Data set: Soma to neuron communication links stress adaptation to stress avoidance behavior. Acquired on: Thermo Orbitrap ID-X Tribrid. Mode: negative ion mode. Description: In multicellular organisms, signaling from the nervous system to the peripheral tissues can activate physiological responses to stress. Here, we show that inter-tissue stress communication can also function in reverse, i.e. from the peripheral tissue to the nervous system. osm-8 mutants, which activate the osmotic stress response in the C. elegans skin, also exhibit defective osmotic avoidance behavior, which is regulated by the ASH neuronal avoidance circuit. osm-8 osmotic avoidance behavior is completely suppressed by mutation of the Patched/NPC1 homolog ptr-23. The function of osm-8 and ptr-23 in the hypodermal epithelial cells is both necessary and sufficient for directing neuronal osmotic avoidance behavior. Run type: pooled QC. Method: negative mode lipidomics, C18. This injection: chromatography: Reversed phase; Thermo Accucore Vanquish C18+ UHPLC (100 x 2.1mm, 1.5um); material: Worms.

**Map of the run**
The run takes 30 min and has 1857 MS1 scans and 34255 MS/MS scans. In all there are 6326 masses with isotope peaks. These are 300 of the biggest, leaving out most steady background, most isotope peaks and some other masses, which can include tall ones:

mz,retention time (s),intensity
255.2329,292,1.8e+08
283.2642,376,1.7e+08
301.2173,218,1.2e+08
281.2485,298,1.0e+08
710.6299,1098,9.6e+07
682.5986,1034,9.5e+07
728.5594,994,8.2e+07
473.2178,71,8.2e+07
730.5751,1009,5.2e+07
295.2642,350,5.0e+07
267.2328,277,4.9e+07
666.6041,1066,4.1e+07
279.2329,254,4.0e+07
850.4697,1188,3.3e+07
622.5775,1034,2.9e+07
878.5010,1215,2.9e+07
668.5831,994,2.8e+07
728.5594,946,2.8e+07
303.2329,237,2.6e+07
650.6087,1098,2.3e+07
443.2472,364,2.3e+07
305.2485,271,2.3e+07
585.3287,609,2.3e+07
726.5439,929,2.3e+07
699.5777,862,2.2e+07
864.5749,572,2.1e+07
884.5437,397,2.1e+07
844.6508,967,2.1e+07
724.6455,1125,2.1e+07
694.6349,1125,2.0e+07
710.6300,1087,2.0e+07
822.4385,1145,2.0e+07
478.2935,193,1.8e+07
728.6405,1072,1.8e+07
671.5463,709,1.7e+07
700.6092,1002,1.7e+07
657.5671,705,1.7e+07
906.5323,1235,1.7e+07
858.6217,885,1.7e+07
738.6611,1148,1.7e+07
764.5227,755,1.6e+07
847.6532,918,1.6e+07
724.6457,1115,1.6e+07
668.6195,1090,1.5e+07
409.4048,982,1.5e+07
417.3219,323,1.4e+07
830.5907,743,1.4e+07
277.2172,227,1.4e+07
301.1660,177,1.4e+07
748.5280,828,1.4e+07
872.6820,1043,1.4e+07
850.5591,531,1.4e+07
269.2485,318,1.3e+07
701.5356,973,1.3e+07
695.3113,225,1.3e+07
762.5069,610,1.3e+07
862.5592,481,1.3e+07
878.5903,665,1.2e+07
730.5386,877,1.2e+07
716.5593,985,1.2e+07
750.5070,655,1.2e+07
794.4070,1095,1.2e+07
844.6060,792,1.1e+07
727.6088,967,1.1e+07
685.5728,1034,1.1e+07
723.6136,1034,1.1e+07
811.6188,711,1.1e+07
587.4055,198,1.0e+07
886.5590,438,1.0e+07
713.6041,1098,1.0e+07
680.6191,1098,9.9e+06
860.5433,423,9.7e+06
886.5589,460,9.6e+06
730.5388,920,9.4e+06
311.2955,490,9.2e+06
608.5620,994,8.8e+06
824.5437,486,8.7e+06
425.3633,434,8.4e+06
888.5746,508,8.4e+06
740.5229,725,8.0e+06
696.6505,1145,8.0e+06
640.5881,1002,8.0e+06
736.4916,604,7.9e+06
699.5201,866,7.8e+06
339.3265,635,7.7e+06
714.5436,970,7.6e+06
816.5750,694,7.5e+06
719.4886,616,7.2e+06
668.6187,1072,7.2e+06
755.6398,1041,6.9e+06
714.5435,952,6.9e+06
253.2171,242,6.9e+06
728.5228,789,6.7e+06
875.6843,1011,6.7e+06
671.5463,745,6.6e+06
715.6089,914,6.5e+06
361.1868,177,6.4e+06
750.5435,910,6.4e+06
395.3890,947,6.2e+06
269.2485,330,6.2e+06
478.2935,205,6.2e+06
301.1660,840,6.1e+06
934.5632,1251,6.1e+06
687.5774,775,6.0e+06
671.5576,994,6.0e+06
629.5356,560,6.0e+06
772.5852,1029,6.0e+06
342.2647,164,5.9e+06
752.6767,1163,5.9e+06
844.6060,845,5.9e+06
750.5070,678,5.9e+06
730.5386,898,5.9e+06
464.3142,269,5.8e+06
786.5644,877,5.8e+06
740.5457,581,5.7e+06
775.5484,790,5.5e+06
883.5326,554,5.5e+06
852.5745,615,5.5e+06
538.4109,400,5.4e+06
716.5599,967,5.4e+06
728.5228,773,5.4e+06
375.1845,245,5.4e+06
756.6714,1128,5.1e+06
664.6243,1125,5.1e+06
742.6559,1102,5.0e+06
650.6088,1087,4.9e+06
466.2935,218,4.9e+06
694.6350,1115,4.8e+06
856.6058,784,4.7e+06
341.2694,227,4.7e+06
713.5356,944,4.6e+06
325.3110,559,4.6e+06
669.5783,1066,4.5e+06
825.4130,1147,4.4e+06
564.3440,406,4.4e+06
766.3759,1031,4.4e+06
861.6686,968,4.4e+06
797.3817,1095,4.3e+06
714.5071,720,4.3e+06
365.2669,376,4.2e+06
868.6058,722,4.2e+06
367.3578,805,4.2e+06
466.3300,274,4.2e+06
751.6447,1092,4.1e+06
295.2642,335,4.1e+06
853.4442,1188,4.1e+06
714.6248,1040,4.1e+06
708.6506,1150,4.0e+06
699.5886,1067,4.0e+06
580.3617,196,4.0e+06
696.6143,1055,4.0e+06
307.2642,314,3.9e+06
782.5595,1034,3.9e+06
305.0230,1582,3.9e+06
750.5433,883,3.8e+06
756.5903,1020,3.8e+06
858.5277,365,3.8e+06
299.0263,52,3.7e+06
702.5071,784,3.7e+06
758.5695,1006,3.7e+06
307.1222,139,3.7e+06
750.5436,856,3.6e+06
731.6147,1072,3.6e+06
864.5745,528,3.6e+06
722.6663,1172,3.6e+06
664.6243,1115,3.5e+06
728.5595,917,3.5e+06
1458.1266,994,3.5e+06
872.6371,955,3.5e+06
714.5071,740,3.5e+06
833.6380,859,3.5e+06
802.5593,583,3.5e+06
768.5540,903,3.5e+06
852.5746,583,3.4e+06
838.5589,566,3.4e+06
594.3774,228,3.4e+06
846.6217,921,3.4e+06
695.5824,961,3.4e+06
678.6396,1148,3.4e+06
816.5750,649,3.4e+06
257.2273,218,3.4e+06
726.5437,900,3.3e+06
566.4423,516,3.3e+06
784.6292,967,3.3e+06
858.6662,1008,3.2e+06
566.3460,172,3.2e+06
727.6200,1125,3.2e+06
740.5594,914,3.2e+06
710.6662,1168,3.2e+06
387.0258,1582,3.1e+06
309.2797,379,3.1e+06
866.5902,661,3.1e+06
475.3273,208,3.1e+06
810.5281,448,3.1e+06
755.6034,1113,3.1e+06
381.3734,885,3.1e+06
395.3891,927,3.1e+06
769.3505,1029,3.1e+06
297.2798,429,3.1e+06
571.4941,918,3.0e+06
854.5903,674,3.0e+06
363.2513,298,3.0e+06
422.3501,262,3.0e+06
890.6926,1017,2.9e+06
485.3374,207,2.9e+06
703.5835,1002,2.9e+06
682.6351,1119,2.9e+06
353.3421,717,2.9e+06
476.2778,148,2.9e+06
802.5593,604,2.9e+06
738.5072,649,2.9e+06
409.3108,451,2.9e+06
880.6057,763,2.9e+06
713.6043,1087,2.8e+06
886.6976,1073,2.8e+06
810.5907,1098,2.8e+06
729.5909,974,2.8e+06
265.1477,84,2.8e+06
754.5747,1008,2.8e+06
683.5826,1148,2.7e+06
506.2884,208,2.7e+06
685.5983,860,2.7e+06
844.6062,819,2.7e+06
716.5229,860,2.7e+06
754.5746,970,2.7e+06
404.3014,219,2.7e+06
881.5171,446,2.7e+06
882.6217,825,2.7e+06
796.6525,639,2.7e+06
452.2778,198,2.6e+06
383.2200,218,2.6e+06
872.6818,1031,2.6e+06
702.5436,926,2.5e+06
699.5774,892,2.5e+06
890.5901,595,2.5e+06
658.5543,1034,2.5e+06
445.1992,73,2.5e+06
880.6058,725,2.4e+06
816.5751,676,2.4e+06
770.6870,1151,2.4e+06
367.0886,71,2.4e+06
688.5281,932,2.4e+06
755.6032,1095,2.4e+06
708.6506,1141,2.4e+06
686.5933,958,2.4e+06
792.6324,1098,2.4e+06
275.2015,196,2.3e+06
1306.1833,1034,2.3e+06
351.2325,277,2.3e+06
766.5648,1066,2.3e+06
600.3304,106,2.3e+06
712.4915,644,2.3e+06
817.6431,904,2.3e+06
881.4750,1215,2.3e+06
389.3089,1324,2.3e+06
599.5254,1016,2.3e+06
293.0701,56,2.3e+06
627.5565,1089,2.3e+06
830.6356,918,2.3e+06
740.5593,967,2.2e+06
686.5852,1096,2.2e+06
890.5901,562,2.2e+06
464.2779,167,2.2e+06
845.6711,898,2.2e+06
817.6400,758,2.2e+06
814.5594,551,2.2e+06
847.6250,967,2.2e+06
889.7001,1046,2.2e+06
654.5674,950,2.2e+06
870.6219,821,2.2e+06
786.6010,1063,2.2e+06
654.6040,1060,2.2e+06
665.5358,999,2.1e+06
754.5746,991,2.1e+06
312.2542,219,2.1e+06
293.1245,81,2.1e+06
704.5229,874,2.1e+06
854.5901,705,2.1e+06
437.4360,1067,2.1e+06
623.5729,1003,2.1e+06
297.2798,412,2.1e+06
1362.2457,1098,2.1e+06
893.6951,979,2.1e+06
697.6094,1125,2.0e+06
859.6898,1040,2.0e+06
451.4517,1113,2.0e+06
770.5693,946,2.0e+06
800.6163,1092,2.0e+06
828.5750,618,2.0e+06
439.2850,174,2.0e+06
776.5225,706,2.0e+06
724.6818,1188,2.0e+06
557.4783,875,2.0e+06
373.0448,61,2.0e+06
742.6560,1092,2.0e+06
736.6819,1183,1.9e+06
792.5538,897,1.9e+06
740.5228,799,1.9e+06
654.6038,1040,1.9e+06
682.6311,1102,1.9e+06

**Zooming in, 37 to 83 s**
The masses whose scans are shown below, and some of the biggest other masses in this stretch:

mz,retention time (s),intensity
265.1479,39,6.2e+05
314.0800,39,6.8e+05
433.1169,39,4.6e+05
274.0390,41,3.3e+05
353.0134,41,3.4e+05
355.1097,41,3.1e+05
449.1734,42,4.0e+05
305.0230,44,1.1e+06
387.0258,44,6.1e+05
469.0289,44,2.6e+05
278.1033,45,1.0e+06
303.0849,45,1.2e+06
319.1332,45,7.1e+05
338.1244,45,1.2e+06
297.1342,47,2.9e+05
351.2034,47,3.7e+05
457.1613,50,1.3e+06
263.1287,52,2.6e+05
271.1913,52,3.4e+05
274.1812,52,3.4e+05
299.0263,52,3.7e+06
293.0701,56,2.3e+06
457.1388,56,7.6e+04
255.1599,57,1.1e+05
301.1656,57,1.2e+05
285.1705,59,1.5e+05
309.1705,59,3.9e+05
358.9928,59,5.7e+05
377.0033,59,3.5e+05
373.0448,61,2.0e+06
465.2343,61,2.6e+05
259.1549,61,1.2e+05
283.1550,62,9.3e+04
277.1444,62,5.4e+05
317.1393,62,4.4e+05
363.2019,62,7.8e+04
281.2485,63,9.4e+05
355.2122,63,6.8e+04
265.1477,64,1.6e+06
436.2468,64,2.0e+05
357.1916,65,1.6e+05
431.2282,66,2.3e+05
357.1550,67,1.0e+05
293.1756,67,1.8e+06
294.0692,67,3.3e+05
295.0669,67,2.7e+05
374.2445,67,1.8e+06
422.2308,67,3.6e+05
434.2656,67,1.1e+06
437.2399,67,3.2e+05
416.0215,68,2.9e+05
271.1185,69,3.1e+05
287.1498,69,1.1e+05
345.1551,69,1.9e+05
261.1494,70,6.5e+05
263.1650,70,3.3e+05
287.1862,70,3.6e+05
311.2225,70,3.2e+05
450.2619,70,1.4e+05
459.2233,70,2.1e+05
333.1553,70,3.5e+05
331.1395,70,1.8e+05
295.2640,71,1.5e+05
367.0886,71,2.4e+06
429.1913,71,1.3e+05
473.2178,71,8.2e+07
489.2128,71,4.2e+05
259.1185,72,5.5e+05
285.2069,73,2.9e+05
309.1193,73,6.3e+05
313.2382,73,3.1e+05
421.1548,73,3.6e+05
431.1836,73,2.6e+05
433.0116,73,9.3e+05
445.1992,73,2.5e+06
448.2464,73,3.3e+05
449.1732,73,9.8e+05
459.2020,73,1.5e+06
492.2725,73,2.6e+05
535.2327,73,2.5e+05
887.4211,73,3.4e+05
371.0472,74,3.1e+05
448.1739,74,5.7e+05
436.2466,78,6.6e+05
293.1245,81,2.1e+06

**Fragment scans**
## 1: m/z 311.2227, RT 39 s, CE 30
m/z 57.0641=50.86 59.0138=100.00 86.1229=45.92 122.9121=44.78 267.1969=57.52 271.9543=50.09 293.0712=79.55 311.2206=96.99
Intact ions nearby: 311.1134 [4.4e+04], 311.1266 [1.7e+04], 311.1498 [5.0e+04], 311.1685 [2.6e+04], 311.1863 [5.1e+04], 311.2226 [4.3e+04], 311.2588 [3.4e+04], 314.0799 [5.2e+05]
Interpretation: Ion formula probably C18H31O4-. The spectrum may be mixed.

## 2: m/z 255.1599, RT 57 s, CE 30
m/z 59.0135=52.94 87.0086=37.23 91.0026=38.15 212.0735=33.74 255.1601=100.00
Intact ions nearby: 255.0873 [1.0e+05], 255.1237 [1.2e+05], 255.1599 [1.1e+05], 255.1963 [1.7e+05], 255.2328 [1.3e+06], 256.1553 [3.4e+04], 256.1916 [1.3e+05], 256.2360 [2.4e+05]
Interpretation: Ion formula C14H23O4-; adduct and structure open. (p = 0.96).
Peak assignments: 255.1601 precursor; 87.0086 C3H3O3-; 59.0135 C2H3O2-

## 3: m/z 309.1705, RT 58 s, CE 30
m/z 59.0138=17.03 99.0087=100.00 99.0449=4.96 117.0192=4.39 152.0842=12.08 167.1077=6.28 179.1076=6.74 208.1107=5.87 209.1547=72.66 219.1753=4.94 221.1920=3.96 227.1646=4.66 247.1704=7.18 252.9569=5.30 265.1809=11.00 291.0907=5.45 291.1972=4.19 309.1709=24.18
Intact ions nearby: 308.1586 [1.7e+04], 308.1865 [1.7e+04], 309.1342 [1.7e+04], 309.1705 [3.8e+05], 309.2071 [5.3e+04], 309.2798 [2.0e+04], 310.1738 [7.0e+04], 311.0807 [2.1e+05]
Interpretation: Ion formula probably C17H25O5-. (p = 0.54).
Peak assignments: 309.1709 precursor; 265.1809 C16H25O3- (CO2 lost); 247.1704 C16H23O2- (CH2O3 lost); 227.1646 C13H23O3- (C4H2O2 lost); 219.1753 C15H23O- (C2H2O4 lost); 209.1547 C13H21O2-; 179.1076 C11H15O2-; 167.1077 C10H15O2-; 152.0842 C9H12O2-•; 117.0192 C4H5O4-; 99.0449 C5H7O2-; 99.0087 C4H3O3-; 59.0138 C2H3O2-

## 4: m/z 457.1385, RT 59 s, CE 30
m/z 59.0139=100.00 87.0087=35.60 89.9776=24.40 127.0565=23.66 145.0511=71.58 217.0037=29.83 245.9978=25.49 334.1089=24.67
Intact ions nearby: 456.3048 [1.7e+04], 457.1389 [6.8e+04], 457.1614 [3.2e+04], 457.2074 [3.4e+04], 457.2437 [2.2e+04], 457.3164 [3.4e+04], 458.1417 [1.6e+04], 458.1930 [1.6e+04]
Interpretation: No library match. Formula: undetermined. The spectrum may be mixed.

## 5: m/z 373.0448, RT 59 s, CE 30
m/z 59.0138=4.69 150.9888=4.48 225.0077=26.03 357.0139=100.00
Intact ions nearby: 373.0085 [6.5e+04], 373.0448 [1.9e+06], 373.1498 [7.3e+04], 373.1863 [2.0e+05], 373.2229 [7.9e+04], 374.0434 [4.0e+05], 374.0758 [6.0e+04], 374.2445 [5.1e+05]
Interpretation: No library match. Ranked ion formulas (unconfirmed): C15H18ClN2O3S2-, score 0.13.

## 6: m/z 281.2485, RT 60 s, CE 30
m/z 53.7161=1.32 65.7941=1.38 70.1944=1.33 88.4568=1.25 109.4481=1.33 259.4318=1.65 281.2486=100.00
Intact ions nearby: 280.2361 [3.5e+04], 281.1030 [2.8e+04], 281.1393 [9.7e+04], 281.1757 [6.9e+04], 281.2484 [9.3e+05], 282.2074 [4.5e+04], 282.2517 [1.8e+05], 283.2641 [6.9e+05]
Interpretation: Ion formula probably C18H33O2-. A better scan would help confirm this.

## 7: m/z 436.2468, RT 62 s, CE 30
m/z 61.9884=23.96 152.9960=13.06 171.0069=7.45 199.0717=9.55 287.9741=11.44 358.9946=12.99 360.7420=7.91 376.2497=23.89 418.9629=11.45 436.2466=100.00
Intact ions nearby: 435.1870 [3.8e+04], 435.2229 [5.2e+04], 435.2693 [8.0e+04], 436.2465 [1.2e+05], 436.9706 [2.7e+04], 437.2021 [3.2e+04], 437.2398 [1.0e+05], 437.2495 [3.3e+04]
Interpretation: Ion formula probably C20H39NO7P-. A better scan would help confirm this.

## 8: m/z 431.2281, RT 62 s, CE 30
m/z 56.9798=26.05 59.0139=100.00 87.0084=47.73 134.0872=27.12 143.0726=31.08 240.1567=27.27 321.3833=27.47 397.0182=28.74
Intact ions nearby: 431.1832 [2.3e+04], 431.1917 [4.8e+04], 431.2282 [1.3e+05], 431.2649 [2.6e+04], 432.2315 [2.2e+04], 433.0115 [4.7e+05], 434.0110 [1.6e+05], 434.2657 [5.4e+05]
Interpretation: Ion formula C21H35O9-; adduct and structure open. A better scan would help confirm this.

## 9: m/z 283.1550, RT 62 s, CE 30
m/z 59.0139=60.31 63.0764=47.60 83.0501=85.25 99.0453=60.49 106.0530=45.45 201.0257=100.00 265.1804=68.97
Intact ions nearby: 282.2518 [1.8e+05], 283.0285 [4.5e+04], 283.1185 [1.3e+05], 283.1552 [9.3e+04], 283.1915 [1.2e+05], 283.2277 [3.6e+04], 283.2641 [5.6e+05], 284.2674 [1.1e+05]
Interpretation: Ion formula probably C15H23O5-. A better scan would help confirm this. The spectrum may be mixed.

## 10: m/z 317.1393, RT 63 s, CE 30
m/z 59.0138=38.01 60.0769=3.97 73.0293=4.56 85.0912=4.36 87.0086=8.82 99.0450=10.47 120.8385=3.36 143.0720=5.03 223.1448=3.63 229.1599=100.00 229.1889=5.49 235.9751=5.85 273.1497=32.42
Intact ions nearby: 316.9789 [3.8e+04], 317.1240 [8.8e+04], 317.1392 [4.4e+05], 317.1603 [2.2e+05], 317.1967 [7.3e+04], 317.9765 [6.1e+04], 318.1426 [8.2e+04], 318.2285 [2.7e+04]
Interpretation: Ion formula probably C18H21O5-. (p = 0.85).
Peak assignments: 273.1497 C17H21O3- (CO2 lost); 229.1599 C16H21O- (C2O4 lost); 143.0720 C7H11O3-; 99.0450 C5H7O2-; 87.0086 C3H3O3-; 73.0293 C3H5O2-; 59.0138 C2H3O2-

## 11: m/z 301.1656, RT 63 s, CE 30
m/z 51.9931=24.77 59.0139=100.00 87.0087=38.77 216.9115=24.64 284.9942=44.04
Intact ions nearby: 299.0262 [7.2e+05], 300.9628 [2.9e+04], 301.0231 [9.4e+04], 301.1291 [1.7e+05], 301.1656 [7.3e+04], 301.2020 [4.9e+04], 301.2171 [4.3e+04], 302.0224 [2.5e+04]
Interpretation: Ion formula C15H25O6-; adduct and structure open. (p = 0.93).
Peak assignments: 87.0087 C3H3O3-; 59.0139 C2H3O2-

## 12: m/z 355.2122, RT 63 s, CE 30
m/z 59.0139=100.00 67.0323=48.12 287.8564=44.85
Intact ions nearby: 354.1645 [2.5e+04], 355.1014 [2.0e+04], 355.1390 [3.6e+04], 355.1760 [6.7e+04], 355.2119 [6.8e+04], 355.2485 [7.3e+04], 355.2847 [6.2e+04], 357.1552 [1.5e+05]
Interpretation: Ion formula C19H31O6-; adduct and structure open. (p = 0.90).
Peak assignments: 59.0139 C2H3O2-

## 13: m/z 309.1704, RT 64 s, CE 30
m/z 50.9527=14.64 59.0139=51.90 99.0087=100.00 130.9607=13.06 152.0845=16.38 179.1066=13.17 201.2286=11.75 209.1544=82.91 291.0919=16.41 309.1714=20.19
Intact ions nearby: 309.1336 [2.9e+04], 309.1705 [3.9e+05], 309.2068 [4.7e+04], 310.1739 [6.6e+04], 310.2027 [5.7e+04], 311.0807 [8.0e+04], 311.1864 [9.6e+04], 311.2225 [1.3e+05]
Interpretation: Ion formula probably C17H25O5-. (p = 0.54).
Peak assignments: 309.1714 precursor; 209.1544 C13H21O2-; 152.0845 C9H12O2-•; 99.0087 C4H3O3-; 59.0139 C2H3O2-

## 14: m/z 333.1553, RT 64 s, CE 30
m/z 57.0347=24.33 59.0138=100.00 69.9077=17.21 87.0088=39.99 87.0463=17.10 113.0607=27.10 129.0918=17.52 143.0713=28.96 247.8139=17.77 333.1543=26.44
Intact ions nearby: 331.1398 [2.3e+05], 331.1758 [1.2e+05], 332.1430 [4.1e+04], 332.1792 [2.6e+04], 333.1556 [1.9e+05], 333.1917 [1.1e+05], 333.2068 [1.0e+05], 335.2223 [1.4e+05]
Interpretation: Ion formula C15H25O8-; adduct and structure open. (p = 0.98).
Peak assignments: 333.1543 precursor; 143.0713 C7H11O3-; 129.0918 C7H13O2-; 113.0607 C6H9O2-; 87.0088 C3H3O3-; 59.0138 C2H3O2-; 57.0347 C3H5O-

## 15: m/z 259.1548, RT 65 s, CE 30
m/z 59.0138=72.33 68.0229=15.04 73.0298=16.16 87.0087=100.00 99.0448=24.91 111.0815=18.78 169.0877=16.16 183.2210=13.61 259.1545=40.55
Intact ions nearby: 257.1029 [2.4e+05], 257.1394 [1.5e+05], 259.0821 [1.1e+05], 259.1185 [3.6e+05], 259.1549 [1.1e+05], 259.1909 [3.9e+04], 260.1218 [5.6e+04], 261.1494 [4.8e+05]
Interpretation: Ion formula C13H23O5-; adduct and structure open. (p = 1.00).
Peak assignments: 259.1545 precursor; 169.0877 C9H13O3- (C4H10O2 lost); 111.0815 C7H11O-; 99.0448 C5H7O2-; 87.0087 C3H3O3-; 73.0298 C3H5O2-; 59.0138 C2H3O2-

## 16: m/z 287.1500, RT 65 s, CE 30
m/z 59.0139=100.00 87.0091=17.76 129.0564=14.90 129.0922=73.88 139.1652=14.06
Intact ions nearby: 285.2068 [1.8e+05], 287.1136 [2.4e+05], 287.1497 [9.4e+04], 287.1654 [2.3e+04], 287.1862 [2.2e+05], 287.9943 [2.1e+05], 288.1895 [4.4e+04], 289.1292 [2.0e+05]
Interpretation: Ion formula C14H23O6-; adduct and structure open. (p = 0.98).
Peak assignments: 129.0922 C7H13O2-; 129.0564 C6H9O3-; 87.0091 C3H3O3-; 59.0139 C2H3O2-

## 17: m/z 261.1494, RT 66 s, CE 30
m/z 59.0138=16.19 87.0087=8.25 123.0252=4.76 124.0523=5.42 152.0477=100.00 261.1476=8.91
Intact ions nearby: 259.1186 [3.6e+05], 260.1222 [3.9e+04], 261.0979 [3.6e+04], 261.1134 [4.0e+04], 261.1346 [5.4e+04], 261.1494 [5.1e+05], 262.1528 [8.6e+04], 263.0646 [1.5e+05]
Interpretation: Ion formula C16H21O3-; adduct and structure open. (p = 0.94).
Peak assignments: 261.1476 precursor; 152.0477 C8H8O3-•; 87.0087 C3H3O3-; 59.0138 C2H3O2-

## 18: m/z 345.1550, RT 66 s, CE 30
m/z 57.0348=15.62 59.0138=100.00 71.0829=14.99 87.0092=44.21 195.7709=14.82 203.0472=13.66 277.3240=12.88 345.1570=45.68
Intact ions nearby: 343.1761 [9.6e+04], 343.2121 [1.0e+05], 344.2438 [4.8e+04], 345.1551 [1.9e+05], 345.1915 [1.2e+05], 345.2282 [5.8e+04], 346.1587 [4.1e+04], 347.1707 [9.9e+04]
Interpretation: Ion formula C16H25O8-; adduct and structure open. (p = 0.97).
Peak assignments: 345.1570 precursor; 87.0092 C3H3O3-; 59.0138 C2H3O2-; 57.0348 C3H5O-

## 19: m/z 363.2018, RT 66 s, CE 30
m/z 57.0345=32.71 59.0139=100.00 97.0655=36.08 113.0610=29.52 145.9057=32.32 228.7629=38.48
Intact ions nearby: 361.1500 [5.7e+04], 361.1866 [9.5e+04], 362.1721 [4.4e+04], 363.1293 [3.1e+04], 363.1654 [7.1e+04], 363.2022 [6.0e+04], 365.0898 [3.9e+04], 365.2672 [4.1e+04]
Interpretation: Ion formula C17H31O8-; adduct and structure open. (p = 0.90).
Peak assignments: 113.0610 C6H9O2-; 97.0655 C6H9O-; 59.0139 C2H3O2-; 57.0345 C3H5O-

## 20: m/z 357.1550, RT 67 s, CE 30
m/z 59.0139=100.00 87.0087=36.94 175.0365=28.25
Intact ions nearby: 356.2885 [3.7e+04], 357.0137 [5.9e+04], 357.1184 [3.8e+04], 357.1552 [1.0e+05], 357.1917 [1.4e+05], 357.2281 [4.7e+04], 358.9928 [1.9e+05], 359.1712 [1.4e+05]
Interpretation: Ion formula C17H25O8-; adduct and structure open. (p = 0.90).
Peak assignments: 87.0087 C3H3O3-; 59.0139 C2H3O2-

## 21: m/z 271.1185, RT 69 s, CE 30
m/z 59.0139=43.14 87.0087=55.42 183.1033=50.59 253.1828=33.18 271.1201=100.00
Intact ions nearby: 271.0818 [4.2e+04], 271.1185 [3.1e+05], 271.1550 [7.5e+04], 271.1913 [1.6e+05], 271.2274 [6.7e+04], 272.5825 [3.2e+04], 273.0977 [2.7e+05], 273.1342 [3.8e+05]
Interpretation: Ion formula C13H19O6-; adduct and structure open. (p = 0.99).
Peak assignments: 271.1201 precursor; 183.1033 C10H15O3- (C3H4O3 lost); 87.0087 C3H3O3-; 59.0139 C2H3O2-

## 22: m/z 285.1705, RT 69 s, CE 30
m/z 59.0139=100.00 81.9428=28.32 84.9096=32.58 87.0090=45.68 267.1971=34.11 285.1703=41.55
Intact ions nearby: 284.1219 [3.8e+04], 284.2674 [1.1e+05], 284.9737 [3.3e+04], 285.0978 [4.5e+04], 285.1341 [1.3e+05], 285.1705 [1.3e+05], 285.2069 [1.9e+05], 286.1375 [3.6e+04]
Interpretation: Ion formula C15H25O5-; adduct and structure open. (p = 0.92).
Peak assignments: 285.1703 precursor; 87.0090 C3H3O3-; 59.0139 C2H3O2-

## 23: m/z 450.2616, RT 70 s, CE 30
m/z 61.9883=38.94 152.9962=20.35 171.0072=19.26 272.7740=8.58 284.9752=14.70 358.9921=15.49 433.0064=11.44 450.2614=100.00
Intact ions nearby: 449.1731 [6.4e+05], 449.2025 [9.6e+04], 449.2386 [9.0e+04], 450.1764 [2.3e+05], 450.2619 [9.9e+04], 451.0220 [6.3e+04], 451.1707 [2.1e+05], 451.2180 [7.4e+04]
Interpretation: Ion formula probably C21H41NO7P-. A better scan would help confirm this. (p = 0.75) The spectrum may be mixed.
Peak assignments: 450.2614 precursor; 171.0072 C3H8O6P-; 152.9962 C3H6O5P-

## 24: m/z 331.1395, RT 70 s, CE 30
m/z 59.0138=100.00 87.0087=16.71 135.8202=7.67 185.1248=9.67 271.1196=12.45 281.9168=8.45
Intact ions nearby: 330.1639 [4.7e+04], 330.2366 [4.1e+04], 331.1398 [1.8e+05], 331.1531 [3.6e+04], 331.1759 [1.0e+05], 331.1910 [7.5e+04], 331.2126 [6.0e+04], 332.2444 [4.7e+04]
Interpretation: Ion formula C15H23O8-; adduct and structure open. (p = 0.99).
Peak assignments: 271.1196 C13H19O6- (C2H4O2 lost); 87.0087 C3H3O3-; 59.0138 C2H3O2-

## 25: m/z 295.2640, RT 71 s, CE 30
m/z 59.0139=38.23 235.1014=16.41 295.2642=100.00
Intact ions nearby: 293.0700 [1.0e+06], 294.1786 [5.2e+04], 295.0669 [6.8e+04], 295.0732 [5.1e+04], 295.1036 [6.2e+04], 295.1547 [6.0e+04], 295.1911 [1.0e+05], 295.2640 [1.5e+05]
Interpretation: Ion formula C19H35O2-; adduct and structure open. This ion alone may not settle the call. (p = 0.97).
Peak assignments: 295.2642 precursor; 59.0139 C2H3O2-

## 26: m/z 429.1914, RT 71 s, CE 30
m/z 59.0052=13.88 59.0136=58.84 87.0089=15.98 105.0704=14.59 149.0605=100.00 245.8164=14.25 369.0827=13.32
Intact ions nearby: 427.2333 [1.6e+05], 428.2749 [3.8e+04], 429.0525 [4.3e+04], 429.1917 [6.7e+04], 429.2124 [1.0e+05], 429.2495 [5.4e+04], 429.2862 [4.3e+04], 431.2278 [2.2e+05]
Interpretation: Ion formula C24H29O7-; adduct and structure open. (p = 0.92).
Peak assignments: 149.0605 C9H9O2-; 105.0704 C8H9-; 87.0089 C3H3O3-; 59.0136 C2H3O2-

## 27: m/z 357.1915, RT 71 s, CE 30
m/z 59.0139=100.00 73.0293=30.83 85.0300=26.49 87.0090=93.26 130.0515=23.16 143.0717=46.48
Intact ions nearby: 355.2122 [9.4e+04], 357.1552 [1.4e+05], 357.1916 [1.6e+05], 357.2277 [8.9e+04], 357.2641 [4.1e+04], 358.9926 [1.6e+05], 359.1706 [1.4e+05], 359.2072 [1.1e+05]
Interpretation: Ion formula C18H29O7-; adduct and structure open. (p = 0.98).
Peak assignments: 143.0717 C7H11O3-; 87.0090 C3H3O3-; 85.0300 C4H5O2-; 73.0293 C3H5O2-; 59.0139 C2H3O2-

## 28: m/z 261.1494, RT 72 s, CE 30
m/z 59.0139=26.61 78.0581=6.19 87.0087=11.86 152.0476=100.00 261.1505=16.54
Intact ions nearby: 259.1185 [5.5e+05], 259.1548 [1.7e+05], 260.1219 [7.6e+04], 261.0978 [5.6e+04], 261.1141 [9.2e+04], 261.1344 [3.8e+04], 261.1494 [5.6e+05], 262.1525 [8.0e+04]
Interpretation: Ion formula C16H21O3-; adduct and structure open. (p = 0.94).
Peak assignments: 261.1505 precursor; 152.0476 C8H8O3-•; 87.0087 C3H3O3-; 59.0139 C2H3O2-

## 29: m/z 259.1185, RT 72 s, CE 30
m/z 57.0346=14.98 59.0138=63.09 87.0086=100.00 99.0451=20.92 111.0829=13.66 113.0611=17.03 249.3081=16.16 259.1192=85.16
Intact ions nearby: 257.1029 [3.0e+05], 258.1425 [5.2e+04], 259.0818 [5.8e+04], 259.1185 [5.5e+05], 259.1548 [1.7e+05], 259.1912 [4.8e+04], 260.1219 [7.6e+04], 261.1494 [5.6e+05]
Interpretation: Ion formula C12H19O6-; adduct and structure open. (p = 1.00).
Peak assignments: 259.1192 precursor; 113.0611 C6H9O2-; 99.0451 C5H7O2-; 87.0086 C3H3O3-; 59.0138 C2H3O2-; 57.0346 C3H5O-

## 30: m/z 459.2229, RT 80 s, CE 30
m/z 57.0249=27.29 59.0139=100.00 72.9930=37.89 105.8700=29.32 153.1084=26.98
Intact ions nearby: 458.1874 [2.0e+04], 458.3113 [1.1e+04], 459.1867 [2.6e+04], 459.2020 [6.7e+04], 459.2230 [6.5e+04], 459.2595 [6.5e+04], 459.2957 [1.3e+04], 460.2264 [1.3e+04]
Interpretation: Ion formula probably C22H35O10-. This ion alone may not settle the call. (p = 0.79) The spectrum may be mixed.
Peak assignments: 72.9930 C2HO3-; 59.0139 C2H3O2-

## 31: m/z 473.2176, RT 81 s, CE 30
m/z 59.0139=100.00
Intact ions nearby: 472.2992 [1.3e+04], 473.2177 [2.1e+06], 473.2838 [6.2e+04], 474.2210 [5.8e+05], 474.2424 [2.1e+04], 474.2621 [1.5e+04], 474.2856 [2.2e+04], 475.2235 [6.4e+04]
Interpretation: Ion formula probably C26H33O8-. A better scan would help confirm this. (p = 0.82).
Peak assignments: 59.0139 C2H3O2-

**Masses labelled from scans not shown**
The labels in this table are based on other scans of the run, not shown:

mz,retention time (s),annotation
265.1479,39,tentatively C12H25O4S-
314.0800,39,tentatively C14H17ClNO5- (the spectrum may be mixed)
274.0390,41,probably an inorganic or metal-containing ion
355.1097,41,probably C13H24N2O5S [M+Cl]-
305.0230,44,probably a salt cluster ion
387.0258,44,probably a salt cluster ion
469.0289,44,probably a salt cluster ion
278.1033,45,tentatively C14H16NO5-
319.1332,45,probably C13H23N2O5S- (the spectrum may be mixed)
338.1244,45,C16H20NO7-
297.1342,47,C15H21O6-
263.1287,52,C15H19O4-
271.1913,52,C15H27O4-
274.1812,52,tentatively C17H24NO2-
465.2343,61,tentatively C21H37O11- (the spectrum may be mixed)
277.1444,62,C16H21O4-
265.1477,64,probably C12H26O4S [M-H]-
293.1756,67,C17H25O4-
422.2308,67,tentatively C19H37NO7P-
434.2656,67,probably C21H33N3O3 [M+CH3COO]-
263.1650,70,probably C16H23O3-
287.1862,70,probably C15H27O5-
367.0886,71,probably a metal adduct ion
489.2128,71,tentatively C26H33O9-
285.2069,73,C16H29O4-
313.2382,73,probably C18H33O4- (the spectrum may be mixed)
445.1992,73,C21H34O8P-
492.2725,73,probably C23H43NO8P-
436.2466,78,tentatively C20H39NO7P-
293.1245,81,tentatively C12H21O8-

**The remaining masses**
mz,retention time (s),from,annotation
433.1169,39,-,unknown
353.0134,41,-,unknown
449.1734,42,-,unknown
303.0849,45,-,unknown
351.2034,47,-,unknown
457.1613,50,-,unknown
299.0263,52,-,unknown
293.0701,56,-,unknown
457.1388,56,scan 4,unknown
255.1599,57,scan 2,C14H23O4-
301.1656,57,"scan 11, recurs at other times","C15H25O6- (perhaps background, or a peak's tail)"
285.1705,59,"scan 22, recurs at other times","C15H25O5- (perhaps background, or a peak's tail)"
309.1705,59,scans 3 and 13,tentatively C17H25O5-
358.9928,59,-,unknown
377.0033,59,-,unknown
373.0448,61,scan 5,unknown
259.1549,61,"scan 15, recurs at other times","C13H23O5- (perhaps background, or a peak's tail)"
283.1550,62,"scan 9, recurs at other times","tentatively C15H23O5- (the spectrum may be mixed) (perhaps background, or a peak's tail)"
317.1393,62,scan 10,tentatively C18H21O5-
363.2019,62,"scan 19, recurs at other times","C17H31O8- (perhaps background, or a peak's tail)"
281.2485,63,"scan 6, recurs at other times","tentatively C18H33O2- (perhaps background, or a peak's tail)"
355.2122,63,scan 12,C19H31O6-
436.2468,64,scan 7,tentatively C20H39NO7P-
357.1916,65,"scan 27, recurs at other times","C18H29O7- (perhaps background, or a peak's tail)"
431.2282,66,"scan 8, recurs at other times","probably C21H35O9- (perhaps background, or a peak's tail)"
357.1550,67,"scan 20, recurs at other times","C17H25O8- (perhaps background, or a peak's tail)"
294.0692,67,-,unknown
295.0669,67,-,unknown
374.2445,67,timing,probably [M-H]- of the molecule that gives 434.2656 (C21H33N3O3)
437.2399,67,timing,probably [M+NO3]- of the molecule that gives 434.2656 (C21H33N3O3)
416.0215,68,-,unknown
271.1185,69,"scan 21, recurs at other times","C13H19O6- (perhaps background, or a peak's tail)"
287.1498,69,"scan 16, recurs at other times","C14H23O6- (perhaps background, or a peak's tail)"
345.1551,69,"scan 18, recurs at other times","C16H25O8- (perhaps background, or a peak's tail)"
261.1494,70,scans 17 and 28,C16H21O3-
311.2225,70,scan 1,tentatively C18H31O4- (the spectrum may be mixed)
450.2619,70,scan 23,tentatively C21H41NO7P- (the spectrum may be mixed)
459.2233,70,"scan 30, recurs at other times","tentatively C22H35O10- (the spectrum may be mixed) (perhaps background, or a peak's tail)"
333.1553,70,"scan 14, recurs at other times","C15H25O8- (perhaps background, or a peak's tail)"
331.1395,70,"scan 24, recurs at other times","C15H23O8- (perhaps background, or a peak's tail)"
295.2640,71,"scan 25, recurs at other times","probably C19H35O2- (perhaps background, or a peak's tail)"
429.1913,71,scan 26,C24H29O7-
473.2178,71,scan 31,"tentatively C26H33O8-, which with 459.2020 and 449.1732 fits [M+CH3COO]- of C24H30O6"
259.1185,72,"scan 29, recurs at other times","C12H19O6- (perhaps background, or a peak's tail)"
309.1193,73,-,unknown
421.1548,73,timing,probably [M+Cl]- of the molecule that gives 445.1992 (C19H31O6P)
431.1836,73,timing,probably [M+HCOO]- of the molecule that gives 445.1992 (C19H31O6P)
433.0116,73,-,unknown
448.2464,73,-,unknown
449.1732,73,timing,probably [M+Cl]- of the molecule that gives 473.2178 (tentatively C24H30O6)
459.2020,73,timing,probably [M+HCOO]- of the molecule that gives 473.2178 (tentatively C24H30O6)
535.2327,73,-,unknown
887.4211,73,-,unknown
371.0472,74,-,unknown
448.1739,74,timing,probably [M+NO3]- of the molecule that gives 445.1992 (C19H31O6P)

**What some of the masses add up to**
- At 67 s, 3 masses probably come from one molecule, C21H33N3O3: 434.2656 [M+CH3COO]-, 374.2445 [M-H]- and 437.2399 [M+NO3]-.
- At 71 s, 3 masses probably come from one molecule, C24H30O6: 473.2178 [M+CH3COO]-, 459.2020 [M+HCOO]- and 449.1732 [M+Cl]-.
- At 73 s, 4 masses probably come from one molecule, C19H31O6P: 445.1992 [M+CH3COO]-, 431.1836 [M+HCOO]-, 421.1548 [M+Cl]- and 448.1739 [M+NO3]-.